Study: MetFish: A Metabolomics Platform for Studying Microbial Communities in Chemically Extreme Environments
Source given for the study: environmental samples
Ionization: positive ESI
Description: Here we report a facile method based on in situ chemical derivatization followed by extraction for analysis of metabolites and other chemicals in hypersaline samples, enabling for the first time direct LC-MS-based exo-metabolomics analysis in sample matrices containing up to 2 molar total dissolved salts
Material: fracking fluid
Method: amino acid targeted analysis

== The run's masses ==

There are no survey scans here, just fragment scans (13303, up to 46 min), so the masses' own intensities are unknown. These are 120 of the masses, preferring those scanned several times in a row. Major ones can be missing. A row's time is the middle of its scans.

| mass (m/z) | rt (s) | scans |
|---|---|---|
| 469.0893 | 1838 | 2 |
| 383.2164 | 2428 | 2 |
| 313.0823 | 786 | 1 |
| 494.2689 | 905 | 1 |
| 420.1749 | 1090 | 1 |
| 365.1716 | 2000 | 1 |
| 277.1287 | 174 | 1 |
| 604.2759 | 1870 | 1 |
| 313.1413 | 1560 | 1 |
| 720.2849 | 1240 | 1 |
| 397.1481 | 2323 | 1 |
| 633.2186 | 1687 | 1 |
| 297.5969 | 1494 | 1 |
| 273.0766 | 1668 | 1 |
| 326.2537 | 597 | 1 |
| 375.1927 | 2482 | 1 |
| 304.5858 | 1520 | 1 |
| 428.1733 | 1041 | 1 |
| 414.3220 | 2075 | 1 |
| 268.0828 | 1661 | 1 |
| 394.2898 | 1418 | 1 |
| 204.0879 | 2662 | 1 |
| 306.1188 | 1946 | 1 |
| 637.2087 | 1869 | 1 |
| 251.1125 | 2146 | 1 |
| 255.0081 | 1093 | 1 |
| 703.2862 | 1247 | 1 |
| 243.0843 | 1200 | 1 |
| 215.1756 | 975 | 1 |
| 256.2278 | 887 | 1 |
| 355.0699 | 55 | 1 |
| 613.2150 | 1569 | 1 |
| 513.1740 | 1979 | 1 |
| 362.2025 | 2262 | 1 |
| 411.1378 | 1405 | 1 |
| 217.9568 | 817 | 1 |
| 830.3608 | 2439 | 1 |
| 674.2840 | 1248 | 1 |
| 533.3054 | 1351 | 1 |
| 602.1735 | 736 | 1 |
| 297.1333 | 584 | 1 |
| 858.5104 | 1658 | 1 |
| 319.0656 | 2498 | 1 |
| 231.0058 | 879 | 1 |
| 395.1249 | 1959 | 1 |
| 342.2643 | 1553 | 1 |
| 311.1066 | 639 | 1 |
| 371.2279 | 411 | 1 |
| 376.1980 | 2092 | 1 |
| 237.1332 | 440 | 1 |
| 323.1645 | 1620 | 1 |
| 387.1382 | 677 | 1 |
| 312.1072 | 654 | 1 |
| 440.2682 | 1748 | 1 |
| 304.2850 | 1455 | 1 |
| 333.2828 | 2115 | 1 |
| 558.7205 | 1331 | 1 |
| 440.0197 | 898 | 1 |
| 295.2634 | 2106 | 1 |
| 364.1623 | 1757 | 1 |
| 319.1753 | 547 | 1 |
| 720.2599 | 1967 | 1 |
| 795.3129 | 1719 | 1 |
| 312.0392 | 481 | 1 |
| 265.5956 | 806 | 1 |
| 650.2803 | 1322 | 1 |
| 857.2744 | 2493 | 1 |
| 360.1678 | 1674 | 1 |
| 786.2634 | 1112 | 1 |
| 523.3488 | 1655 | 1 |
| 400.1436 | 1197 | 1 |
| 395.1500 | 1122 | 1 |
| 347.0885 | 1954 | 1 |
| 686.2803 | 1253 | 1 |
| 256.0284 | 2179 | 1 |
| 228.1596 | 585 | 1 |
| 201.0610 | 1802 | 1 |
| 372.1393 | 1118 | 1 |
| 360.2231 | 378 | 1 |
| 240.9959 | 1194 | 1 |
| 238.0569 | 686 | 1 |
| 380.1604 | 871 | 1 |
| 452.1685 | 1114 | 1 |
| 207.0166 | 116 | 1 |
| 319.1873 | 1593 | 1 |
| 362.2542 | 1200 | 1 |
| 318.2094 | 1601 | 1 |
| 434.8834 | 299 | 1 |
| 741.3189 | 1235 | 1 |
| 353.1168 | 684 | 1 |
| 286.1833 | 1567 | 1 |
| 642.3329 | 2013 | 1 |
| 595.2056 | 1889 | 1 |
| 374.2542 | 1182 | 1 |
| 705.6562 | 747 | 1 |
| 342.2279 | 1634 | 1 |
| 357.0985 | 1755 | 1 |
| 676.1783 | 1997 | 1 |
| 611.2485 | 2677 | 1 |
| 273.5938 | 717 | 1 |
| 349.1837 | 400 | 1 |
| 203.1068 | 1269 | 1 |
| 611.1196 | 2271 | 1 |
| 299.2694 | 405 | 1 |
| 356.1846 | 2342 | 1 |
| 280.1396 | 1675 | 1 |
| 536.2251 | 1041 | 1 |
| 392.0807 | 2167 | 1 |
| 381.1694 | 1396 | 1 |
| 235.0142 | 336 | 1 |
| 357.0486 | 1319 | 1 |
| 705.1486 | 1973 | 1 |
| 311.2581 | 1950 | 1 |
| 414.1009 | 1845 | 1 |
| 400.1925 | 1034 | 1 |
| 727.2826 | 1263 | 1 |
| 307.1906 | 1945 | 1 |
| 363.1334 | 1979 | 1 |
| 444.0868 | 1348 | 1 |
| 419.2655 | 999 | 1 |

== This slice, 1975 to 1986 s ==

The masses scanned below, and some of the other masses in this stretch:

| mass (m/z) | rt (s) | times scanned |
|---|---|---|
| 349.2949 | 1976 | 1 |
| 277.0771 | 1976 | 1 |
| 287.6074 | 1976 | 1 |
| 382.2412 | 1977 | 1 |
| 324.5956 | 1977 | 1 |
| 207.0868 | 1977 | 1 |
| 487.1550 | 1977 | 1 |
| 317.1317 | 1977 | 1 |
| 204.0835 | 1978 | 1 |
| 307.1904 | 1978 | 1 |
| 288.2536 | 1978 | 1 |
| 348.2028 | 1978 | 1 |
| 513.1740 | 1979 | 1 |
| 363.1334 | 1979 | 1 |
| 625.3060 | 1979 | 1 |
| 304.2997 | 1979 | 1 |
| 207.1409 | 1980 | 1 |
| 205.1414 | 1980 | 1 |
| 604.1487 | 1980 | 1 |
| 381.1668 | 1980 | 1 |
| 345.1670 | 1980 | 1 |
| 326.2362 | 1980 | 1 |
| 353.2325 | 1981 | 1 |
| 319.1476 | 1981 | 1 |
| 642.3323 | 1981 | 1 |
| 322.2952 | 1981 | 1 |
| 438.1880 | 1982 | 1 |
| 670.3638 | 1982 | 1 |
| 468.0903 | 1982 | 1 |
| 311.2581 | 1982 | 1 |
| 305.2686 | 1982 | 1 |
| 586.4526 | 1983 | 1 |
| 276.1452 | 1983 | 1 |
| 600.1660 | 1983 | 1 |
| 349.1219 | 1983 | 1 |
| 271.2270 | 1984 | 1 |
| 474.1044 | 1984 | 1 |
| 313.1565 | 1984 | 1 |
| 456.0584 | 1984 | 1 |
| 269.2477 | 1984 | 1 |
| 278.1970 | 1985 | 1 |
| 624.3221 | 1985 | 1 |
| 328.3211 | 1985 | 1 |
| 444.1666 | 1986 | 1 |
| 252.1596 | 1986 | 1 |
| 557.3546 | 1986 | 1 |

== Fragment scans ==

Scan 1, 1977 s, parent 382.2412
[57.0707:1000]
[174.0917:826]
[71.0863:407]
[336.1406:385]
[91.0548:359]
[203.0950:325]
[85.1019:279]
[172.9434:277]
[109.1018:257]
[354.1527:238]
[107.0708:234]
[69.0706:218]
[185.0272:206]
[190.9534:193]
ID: Best ion formula, uncertain: C21H36NO3S+. Estimated probability 0.72.
Annotated peaks: 57.0707: C4H9+ | 69.0706: C5H9+ | 71.0863: C5H11+ | 85.1019: C6H13+ | 91.0548: C7H7+ | 107.0708: C4H11O3+ | 109.1018: C8H13+ | 185.0272: C8H9O3S+ | 203.0950: C12H13NO2+•

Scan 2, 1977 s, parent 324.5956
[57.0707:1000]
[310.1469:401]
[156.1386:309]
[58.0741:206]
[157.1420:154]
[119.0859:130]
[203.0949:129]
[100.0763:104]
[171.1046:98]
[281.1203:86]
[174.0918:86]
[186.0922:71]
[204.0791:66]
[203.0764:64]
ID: Small ions: 119.0859 C9H11+, 100.0763 C5H10NO+, 57.0707 C4H9+.

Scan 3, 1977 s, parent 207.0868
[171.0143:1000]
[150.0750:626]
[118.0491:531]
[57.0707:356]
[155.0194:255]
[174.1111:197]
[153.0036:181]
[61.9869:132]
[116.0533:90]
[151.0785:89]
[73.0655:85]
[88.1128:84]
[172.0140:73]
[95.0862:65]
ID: Small ions: 73.0655 C4H9O+, 57.0707 C4H9+.

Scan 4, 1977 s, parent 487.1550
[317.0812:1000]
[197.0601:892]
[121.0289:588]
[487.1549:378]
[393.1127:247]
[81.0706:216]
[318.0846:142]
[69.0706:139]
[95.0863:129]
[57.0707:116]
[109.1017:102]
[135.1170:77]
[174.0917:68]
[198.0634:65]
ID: Small ions: 135.1170 C10H15+, 109.1017 C8H13+, 95.0863 C7H11+, 81.0706 C6H9+, 69.0706 C5H9+, 57.0707 C4H9+.

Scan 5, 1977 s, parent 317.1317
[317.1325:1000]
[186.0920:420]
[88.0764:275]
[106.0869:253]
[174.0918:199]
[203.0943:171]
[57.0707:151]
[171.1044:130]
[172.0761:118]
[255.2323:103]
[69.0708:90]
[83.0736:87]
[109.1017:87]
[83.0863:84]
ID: Ion C17H21N2O2S+, likely [M+H]+ of C17H20N2O2S; structure open. Estimated probability 0.73.
Annotated peaks: 57.0707: C4H9+ | 69.0708: C5H9+ | 83.0863: C6H11+ | 88.0764: C4H10NO+ | 106.0869: C4H12NO2+ | 109.1017: C8H13+ | 172.0761: C11H10NO+ | 186.0920: C12H12NO+ | 203.0943: C12H13NO2+• | 317.1325: C17H21N2O2S+ (precursor)

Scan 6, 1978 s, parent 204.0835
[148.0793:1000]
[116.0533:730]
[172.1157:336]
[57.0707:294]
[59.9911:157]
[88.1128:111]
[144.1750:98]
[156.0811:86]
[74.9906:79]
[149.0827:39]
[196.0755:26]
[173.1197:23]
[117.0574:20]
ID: Small ions: 156.0811 C11H10N+.

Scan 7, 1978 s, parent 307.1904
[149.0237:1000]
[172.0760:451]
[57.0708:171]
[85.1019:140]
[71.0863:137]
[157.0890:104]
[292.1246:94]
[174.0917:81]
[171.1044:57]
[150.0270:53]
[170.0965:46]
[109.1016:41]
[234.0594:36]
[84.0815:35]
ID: Ion C18H27O4+, likely [M+H]+ of C18H26O4; structure open. Estimated probability 0.99. Likely class: Benzene and substituted derivatives.
Annotated peaks: 57.0708: C4H9+ | 71.0863: C5H11+ | 85.1019: C6H13+ | 109.1016: C8H13+ | 149.0237: C8H5O3+

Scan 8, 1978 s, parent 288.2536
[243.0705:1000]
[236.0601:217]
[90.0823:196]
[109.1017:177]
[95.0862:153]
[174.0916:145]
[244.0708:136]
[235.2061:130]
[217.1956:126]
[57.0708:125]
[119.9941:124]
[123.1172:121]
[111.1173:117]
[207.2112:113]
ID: Best ion formula, uncertain: C16H34NO3+. Some main peaks are unassigned, so the spectrum may be mixed.

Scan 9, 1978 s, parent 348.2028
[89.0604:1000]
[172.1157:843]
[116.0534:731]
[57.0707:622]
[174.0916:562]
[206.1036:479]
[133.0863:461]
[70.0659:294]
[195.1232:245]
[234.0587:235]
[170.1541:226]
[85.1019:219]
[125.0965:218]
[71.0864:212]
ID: Small ions: 89.0604 C4H9O2+, 85.1019 C6H13+, 71.0864 C5H11+, 70.0659 C4H8N+, 57.0707 C4H9+.

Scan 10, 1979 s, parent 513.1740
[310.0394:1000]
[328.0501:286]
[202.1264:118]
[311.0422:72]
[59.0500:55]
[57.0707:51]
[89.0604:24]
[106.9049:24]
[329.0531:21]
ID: Small ions: 59.0500 C3H7O+, 57.0707 C4H9+.

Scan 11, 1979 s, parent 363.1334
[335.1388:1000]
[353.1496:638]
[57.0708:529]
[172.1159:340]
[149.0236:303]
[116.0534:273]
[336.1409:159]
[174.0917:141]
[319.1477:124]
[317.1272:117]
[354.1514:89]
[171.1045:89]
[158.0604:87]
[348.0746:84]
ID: Neutral losses: CO to 335.1388. Small ions: 57.0708 C4H9+.

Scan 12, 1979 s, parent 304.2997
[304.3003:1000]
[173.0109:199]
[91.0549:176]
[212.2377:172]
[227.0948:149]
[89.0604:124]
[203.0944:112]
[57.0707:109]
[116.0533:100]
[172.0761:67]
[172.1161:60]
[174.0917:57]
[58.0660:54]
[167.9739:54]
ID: Best ion formula, uncertain: C21H38N+. This spectrum alone may not be enough to confirm it.

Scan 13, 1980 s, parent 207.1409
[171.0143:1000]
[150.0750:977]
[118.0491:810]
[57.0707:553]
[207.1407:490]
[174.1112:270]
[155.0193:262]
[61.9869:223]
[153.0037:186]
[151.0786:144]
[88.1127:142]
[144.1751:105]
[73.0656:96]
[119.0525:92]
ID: Small ions: 73.0656 C4H9O+, 57.0707 C4H9+.

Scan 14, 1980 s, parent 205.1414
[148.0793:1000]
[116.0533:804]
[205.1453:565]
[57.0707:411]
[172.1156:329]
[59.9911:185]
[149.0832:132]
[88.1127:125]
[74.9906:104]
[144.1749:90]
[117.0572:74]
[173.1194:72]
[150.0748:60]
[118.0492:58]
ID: Small ions: 88.1127 C5H14N+.

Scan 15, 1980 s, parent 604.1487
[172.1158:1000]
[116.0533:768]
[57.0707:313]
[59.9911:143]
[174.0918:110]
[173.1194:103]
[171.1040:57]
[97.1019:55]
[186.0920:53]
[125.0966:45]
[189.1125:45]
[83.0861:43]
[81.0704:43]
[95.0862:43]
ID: Formula candidates: C28H30NO12S+, score 0.67. If C28H30NO12S+: peaks explained: 189.1125 C9H17O4+, 186.0920 C12H12NO+, 172.1158 C9H18NS+, 125.0966 C8H13O+, 116.0533 C5H10NS+, 97.1019 C7H13+, 95.0862 C7H11+, 83.0861 C6H11+, 81.0704 C6H9+, 59.9911 CH2NS+, 57.0707 C4H9+.

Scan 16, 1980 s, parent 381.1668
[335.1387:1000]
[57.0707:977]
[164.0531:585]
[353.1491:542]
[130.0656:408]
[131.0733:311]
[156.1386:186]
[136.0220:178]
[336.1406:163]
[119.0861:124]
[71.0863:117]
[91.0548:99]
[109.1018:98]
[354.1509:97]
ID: Formula candidates: C19H29N2O2S2+, score 0.42. Small ions: 130.0656 C9H8N+, 119.0861 C9H11+, 109.1018 C8H13+, 91.0548 C7H7+, 71.0863 C5H11+, 57.0707 C4H9+.

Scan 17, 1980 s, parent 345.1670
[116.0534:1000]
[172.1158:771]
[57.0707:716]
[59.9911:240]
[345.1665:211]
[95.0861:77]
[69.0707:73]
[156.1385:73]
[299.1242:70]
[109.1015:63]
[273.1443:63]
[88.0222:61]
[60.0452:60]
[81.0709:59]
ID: Small ions: 109.1015 C8H13+, 95.0861 C7H11+, 81.0709 C6H9+, 69.0707 C5H9+, 60.0452 C2H6NO+, 57.0707 C4H9+.

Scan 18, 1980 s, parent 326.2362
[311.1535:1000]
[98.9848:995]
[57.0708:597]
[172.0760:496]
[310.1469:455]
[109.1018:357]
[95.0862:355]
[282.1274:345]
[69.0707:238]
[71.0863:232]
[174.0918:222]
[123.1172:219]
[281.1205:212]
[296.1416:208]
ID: Small ions: 123.1172 C9H15+, 109.1018 C8H13+, 95.0862 C7H11+, 71.0863 C5H11+, 69.0707 C5H9+, 57.0708 C4H9+.

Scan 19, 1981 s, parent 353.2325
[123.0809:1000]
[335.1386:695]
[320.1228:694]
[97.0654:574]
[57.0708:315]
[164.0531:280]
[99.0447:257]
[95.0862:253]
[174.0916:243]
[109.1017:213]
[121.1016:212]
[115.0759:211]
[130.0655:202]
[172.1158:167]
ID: Best ion formula, uncertain: C20H33O5+. Estimated probability 0.81.
Annotated peaks: 57.0708: C4H9+ | 95.0862: C7H11+ | 97.0654: C6H9O+ | 99.0447: C5H7O2+ | 109.1017: C8H13+ | 115.0759: C6H11O2+ | 121.1016: C9H13+ | 123.0809: C8H11O+

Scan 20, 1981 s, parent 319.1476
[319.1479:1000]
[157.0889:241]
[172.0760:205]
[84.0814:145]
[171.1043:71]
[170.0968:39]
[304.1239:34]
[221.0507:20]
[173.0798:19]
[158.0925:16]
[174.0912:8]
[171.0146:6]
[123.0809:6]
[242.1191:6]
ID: Likely N,N-dimethyl-5-piperidin-1-ylsulfonylnaphthalen-1-amine, CN(C)c1cccc2c(S(=O)(=O)N3CCCCC3)cccc12 (C17H22N2O2S, [M+H]+). Estimated probability 0.74. Likely class: Naphthalenes.
Annotated peaks: 84.0814: C5H10N+ tetrahydropyridinium (piperidine type) | 157.0889: C11H11N+• | 172.0760: C11H10NO+ | 319.1479: C17H23N2O2S+ (precursor)
Ranked candidates for C17H22N2O2S [M+H]+: 0.74 N,N-dimethyl-5-piperidin-1-ylsulfonylnaphthalen-1-amine, CN(C)c1cccc2c(S(=O)(=O)N3CCCCC3)cccc12 | 0.26 something else

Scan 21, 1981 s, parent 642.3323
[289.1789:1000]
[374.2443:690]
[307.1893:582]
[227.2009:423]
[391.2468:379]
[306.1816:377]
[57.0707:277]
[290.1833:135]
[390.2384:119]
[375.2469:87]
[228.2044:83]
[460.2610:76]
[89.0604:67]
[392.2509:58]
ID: Best ion formula, uncertain: C33H48N5O6S+. Another ion of the same compound would help confirm this. Estimated probability 0.64.
Annotated peaks: 57.0707: C4H9+ | 227.2009: C14H27O2+ | 289.1789: C16H23N3O2+• | 306.1816: C16H24N3O3+ | 307.1893: C16H25N3O3+• | 374.2443: C21H32N3O3+ | 390.2384: C16H32N5O6+ | 391.2468: C27H35S+

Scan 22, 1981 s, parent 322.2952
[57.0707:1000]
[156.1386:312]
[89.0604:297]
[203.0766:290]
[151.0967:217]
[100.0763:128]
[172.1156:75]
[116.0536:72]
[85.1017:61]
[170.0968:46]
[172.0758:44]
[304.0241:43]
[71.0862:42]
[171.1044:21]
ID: Best ion formula, uncertain: C17H40NO4+. Estimated probability 0.57.
Annotated peaks: 57.0707: C4H9+ | 71.0862: C5H11+ | 85.1017: C6H13+ | 151.0967: C6H15O4+ | 156.1386: C9H18NO+

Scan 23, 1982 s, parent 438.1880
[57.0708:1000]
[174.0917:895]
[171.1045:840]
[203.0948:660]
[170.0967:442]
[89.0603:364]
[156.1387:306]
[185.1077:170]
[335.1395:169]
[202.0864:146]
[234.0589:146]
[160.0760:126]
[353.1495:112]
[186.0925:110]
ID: Formula candidates: C20H28N3O8+, score 0.40. Small ions: 89.0603 C4H9O2+, 57.0708 C4H9+.

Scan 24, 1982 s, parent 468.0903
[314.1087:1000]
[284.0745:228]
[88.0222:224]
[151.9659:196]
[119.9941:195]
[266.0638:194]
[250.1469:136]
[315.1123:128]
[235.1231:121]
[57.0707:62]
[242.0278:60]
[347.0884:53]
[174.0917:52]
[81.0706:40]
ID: Formula candidates: C19H22N3O7S2+, score 0.61. Top candidate: [M+H]+ of C19H21N3O7S2. If C19H22N3O7S2+: assigned ions: 347.0884 C16H15N2O7+, 151.9659 C2H2NO5S+, 88.0222 C3H6NS+, 57.0707 C4H9+.

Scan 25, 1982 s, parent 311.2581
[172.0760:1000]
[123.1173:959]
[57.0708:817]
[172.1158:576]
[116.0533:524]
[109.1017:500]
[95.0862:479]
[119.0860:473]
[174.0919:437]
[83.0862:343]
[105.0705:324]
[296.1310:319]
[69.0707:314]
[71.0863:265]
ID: The ion is C19H35O3+. Estimated probability 0.98.
Annotated peaks: 57.0708: C4H9+ | 69.0707: C5H9+ | 71.0863: C5H11+ | 83.0862: C6H11+ | 95.0862: C7H11+ | 105.0705: C8H9+ | 109.1017: C8H13+ | 119.0860: C9H11+ | 123.1173: C9H15+

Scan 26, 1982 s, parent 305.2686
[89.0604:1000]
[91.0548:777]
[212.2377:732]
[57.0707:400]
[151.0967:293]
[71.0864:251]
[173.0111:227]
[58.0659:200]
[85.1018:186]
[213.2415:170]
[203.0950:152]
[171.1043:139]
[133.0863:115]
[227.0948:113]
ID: Tentatively 2-[2-(2-undecoxyethoxy)ethoxy]ethanol, CCCCCCCCCCCOCCOCCOCCO or a related isomer (C17H36O4, [M+H]+). Estimated probability 0.50. Likely class: Organooxygen compounds.
Annotated peaks: 57.0707: C4H9+ | 71.0864: C5H11+ | 85.1018: C6H13+ | 91.0548: C7H7+ | 151.0967: C6H15O4+

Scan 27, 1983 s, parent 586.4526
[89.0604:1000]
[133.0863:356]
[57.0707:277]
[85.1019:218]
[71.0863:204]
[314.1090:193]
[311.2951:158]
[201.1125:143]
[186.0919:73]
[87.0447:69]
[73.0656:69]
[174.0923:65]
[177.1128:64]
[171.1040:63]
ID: Tentatively CCCCCCCCCCCOCCOCCOCCOCCOCCOCCOCCOCCOCCO or a related isomer (C29H60O10, [M+NH4]+). Estimated probability 0.57. Likely class: Organooxygen compounds.
Annotated peaks: 57.0707: C4H9+ | 71.0863: C5H11+ | 73.0656: C4H9O+ | 85.1019: C6H13+ | 87.0447: C4H7O2+ | 89.0604: C4H9O2+ | 133.0863: C6H13O3+ | 177.1128: C8H17O4+ | 186.0919: C12H12NO+ | 201.1125: C10H17O4+ | 311.2951: C20H39O2+

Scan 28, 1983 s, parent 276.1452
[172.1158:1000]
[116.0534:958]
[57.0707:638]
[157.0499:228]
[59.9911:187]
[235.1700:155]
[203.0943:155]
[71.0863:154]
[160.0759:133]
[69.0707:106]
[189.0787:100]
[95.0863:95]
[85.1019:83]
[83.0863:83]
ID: Best ion formula, uncertain: C13H26NOS2+. A better scan would help confirm this. Estimated probability 0.80.
Annotated peaks: 57.0707: C4H9+ | 59.9911: CH2NS+ | 69.0707: C5H9+ | 71.0863: C5H11+ | 83.0863: C6H11+ | 85.1019: C6H13+ | 95.0863: C7H11+ | 116.0534: C5H10NS+ | 172.1158: C9H18NS+
Ranked candidates for C13H25NOS2 [M+H]+: 0.15 CCCCN(CCCC)C(=S)SCCC(C)=O (in silico) | 0.85 something else

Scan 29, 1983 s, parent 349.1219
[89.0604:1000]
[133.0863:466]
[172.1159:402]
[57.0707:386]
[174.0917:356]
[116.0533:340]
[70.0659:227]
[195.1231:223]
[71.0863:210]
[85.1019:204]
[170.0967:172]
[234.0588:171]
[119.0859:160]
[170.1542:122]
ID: Likely CN(C)c1cccc2c(S(=O)(=O)N3CCCC3C(=O)O)cccc12 (C17H20N2O4S, [M+H]+). Estimated probability 0.78.
Annotated peaks: 57.0707: C4H9+ | 70.0659: C4H8N+ pyrrolinium (proline/pyrrolidine immonium) | 71.0863: C5H11+ | 85.1019: C6H13+ | 116.0533: C5H10NS+ | 119.0859: C9H11+ | 234.0588: C12H12NO2S+ (*S(=O)(=O)c1cccc2c(N(C)C)cccc12)
Ranked candidates for C17H20N2O4S [M+H]+: 0.78 CN(C)c1cccc2c(S(=O)(=O)N3CCCC3C(=O)O)cccc12 | 0.22 something else

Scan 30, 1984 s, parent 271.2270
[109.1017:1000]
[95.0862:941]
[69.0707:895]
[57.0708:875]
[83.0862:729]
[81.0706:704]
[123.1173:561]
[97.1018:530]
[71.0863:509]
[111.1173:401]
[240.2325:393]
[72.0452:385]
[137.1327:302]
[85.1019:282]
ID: The ion is C16H31O3+. Estimated probability 1.00.
Annotated peaks: 57.0708: C4H9+ | 69.0707: C5H9+ | 71.0863: C5H11+ | 81.0706: C6H9+ | 83.0862: C6H11+ | 85.1019: C6H13+ | 95.0862: C7H11+ | 97.1018: C7H13+ | 109.1017: C8H13+ | 111.1173: C8H15+ | 123.1173: C9H15+ | 137.1327: C10H17+

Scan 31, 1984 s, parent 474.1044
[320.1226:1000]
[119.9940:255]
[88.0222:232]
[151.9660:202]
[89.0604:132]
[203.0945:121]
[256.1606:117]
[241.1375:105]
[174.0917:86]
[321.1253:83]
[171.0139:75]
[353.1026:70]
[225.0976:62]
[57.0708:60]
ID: Small ions: 89.0604 C4H9O2+, 57.0708 C4H9+.

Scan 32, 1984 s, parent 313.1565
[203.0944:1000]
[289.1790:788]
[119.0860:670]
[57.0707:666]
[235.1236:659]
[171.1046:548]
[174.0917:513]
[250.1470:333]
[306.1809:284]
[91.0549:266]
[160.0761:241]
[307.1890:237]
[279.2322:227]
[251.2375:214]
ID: Small ions: 119.0860 C9H11+, 91.0549 C7H7+, 57.0707 C4H9+.

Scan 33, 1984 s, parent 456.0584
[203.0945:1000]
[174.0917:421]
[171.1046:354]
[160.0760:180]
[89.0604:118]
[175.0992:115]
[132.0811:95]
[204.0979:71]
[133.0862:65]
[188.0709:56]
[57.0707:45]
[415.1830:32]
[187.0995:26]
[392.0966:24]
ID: Formula candidates: C22H18NO6S2+, score 0.09. Small ions: 132.0811 C9H10N+, 89.0604 C4H9O2+.

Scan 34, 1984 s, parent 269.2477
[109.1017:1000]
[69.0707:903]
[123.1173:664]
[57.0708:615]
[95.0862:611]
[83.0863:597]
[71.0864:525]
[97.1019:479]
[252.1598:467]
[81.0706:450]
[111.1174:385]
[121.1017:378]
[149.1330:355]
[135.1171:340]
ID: Ion C17H33O2+, likely [M+H]+ of C17H32O2; structure open. Estimated probability 0.84.
Annotated peaks: 57.0708: C4H9+ | 69.0707: C5H9+ | 71.0864: C5H11+ | 81.0706: C6H9+ | 83.0863: C6H11+ | 95.0862: C7H11+ | 97.1019: C7H13+ | 109.1017: C8H13+ | 111.1174: C8H15+ | 121.1017: C9H13+ | 123.1173: C9H15+ | 135.1171: C10H15+
Ranked candidates for C17H32O2 [M+H]+: 0.16 CC(O)CC1C(C)(O)CCC2C(C)(C)CCCC21C | 0.84 something else

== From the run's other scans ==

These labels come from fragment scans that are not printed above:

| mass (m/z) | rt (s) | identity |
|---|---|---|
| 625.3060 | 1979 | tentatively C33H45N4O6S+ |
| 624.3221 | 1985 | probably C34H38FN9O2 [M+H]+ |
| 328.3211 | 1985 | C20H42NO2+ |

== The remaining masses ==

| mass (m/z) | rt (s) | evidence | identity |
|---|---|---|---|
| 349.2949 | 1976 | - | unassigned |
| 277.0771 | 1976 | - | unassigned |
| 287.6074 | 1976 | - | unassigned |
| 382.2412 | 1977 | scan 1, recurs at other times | tentatively C21H36NO3S+ (perhaps background, or a peak's tail) |
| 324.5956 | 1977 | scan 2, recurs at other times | unassigned (perhaps background, or a peak's tail) |
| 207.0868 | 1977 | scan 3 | unassigned |
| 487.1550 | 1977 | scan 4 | unassigned |
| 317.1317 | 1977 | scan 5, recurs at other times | probably C17H20N2O2S [M+H]+ (perhaps background, or a peak's tail) |
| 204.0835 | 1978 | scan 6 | unassigned |
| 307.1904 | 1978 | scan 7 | probably C18H26O4 [M+H]+ |
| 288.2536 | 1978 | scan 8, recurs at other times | tentatively C16H34NO3+ (the spectrum may be mixed) (perhaps background, or a peak's tail) |
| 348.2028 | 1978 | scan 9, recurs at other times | unassigned (perhaps background, or a peak's tail) |
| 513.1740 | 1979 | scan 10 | unassigned |
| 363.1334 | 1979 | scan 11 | unassigned |
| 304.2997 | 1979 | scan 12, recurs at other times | tentatively C21H38N+ (perhaps background, or a peak's tail) |
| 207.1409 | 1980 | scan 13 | unassigned |
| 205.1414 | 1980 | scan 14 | unassigned |
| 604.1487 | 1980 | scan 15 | unassigned |
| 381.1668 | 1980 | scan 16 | unassigned |
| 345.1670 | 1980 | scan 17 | unassigned |
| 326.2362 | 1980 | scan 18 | unassigned |
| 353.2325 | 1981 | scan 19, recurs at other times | tentatively C20H33O5+ (perhaps background, or a peak's tail) |
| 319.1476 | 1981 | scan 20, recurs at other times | likely N,N-dimethyl-5-piperidin-1-ylsulfonylnaphthalen-1-amine, C17H22N2O2S [M+H]+ (perhaps background, or a peak's tail) |
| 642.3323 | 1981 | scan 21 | tentatively C33H48N5O6S+ |
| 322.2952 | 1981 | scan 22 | tentatively C17H40NO4+ |
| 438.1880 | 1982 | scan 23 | unassigned |
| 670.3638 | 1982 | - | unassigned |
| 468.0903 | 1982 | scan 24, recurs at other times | unassigned (perhaps background, or a peak's tail) |
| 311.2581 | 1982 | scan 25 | C19H35O3+ |
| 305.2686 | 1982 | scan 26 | tentatively 2-[2-(2-undecoxyethoxy)ethoxy]ethanol or an isomer, C17H36O4 [M+H]+, usually a lab contaminant |
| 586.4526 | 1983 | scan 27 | tentatively CCCCCCCCCCCOCCOCCOCCOCCOCCOCCOCCOCCOCCO or an isomer, C29H60O10 [M+NH4]+, usually a lab contaminant |
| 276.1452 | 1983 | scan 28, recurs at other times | tentatively C13H26NOS2+ (perhaps background, or a peak's tail) |
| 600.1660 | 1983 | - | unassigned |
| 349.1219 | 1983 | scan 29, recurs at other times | likely CN(C)c1cccc2c(S(=O)(=O)N3CCCC3C(=O)O)cccc12, C17H20N2O4S [M+H]+ (perhaps background, or a peak's tail) |
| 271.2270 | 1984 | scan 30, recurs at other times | C16H31O3+ (perhaps background, or a peak's tail) |
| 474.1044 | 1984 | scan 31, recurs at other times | unassigned (perhaps background, or a peak's tail) |
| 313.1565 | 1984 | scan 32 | unassigned |
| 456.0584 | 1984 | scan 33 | unassigned |
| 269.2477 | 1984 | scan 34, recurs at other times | probably C17H32O2 [M+H]+ (perhaps background, or a peak's tail) |
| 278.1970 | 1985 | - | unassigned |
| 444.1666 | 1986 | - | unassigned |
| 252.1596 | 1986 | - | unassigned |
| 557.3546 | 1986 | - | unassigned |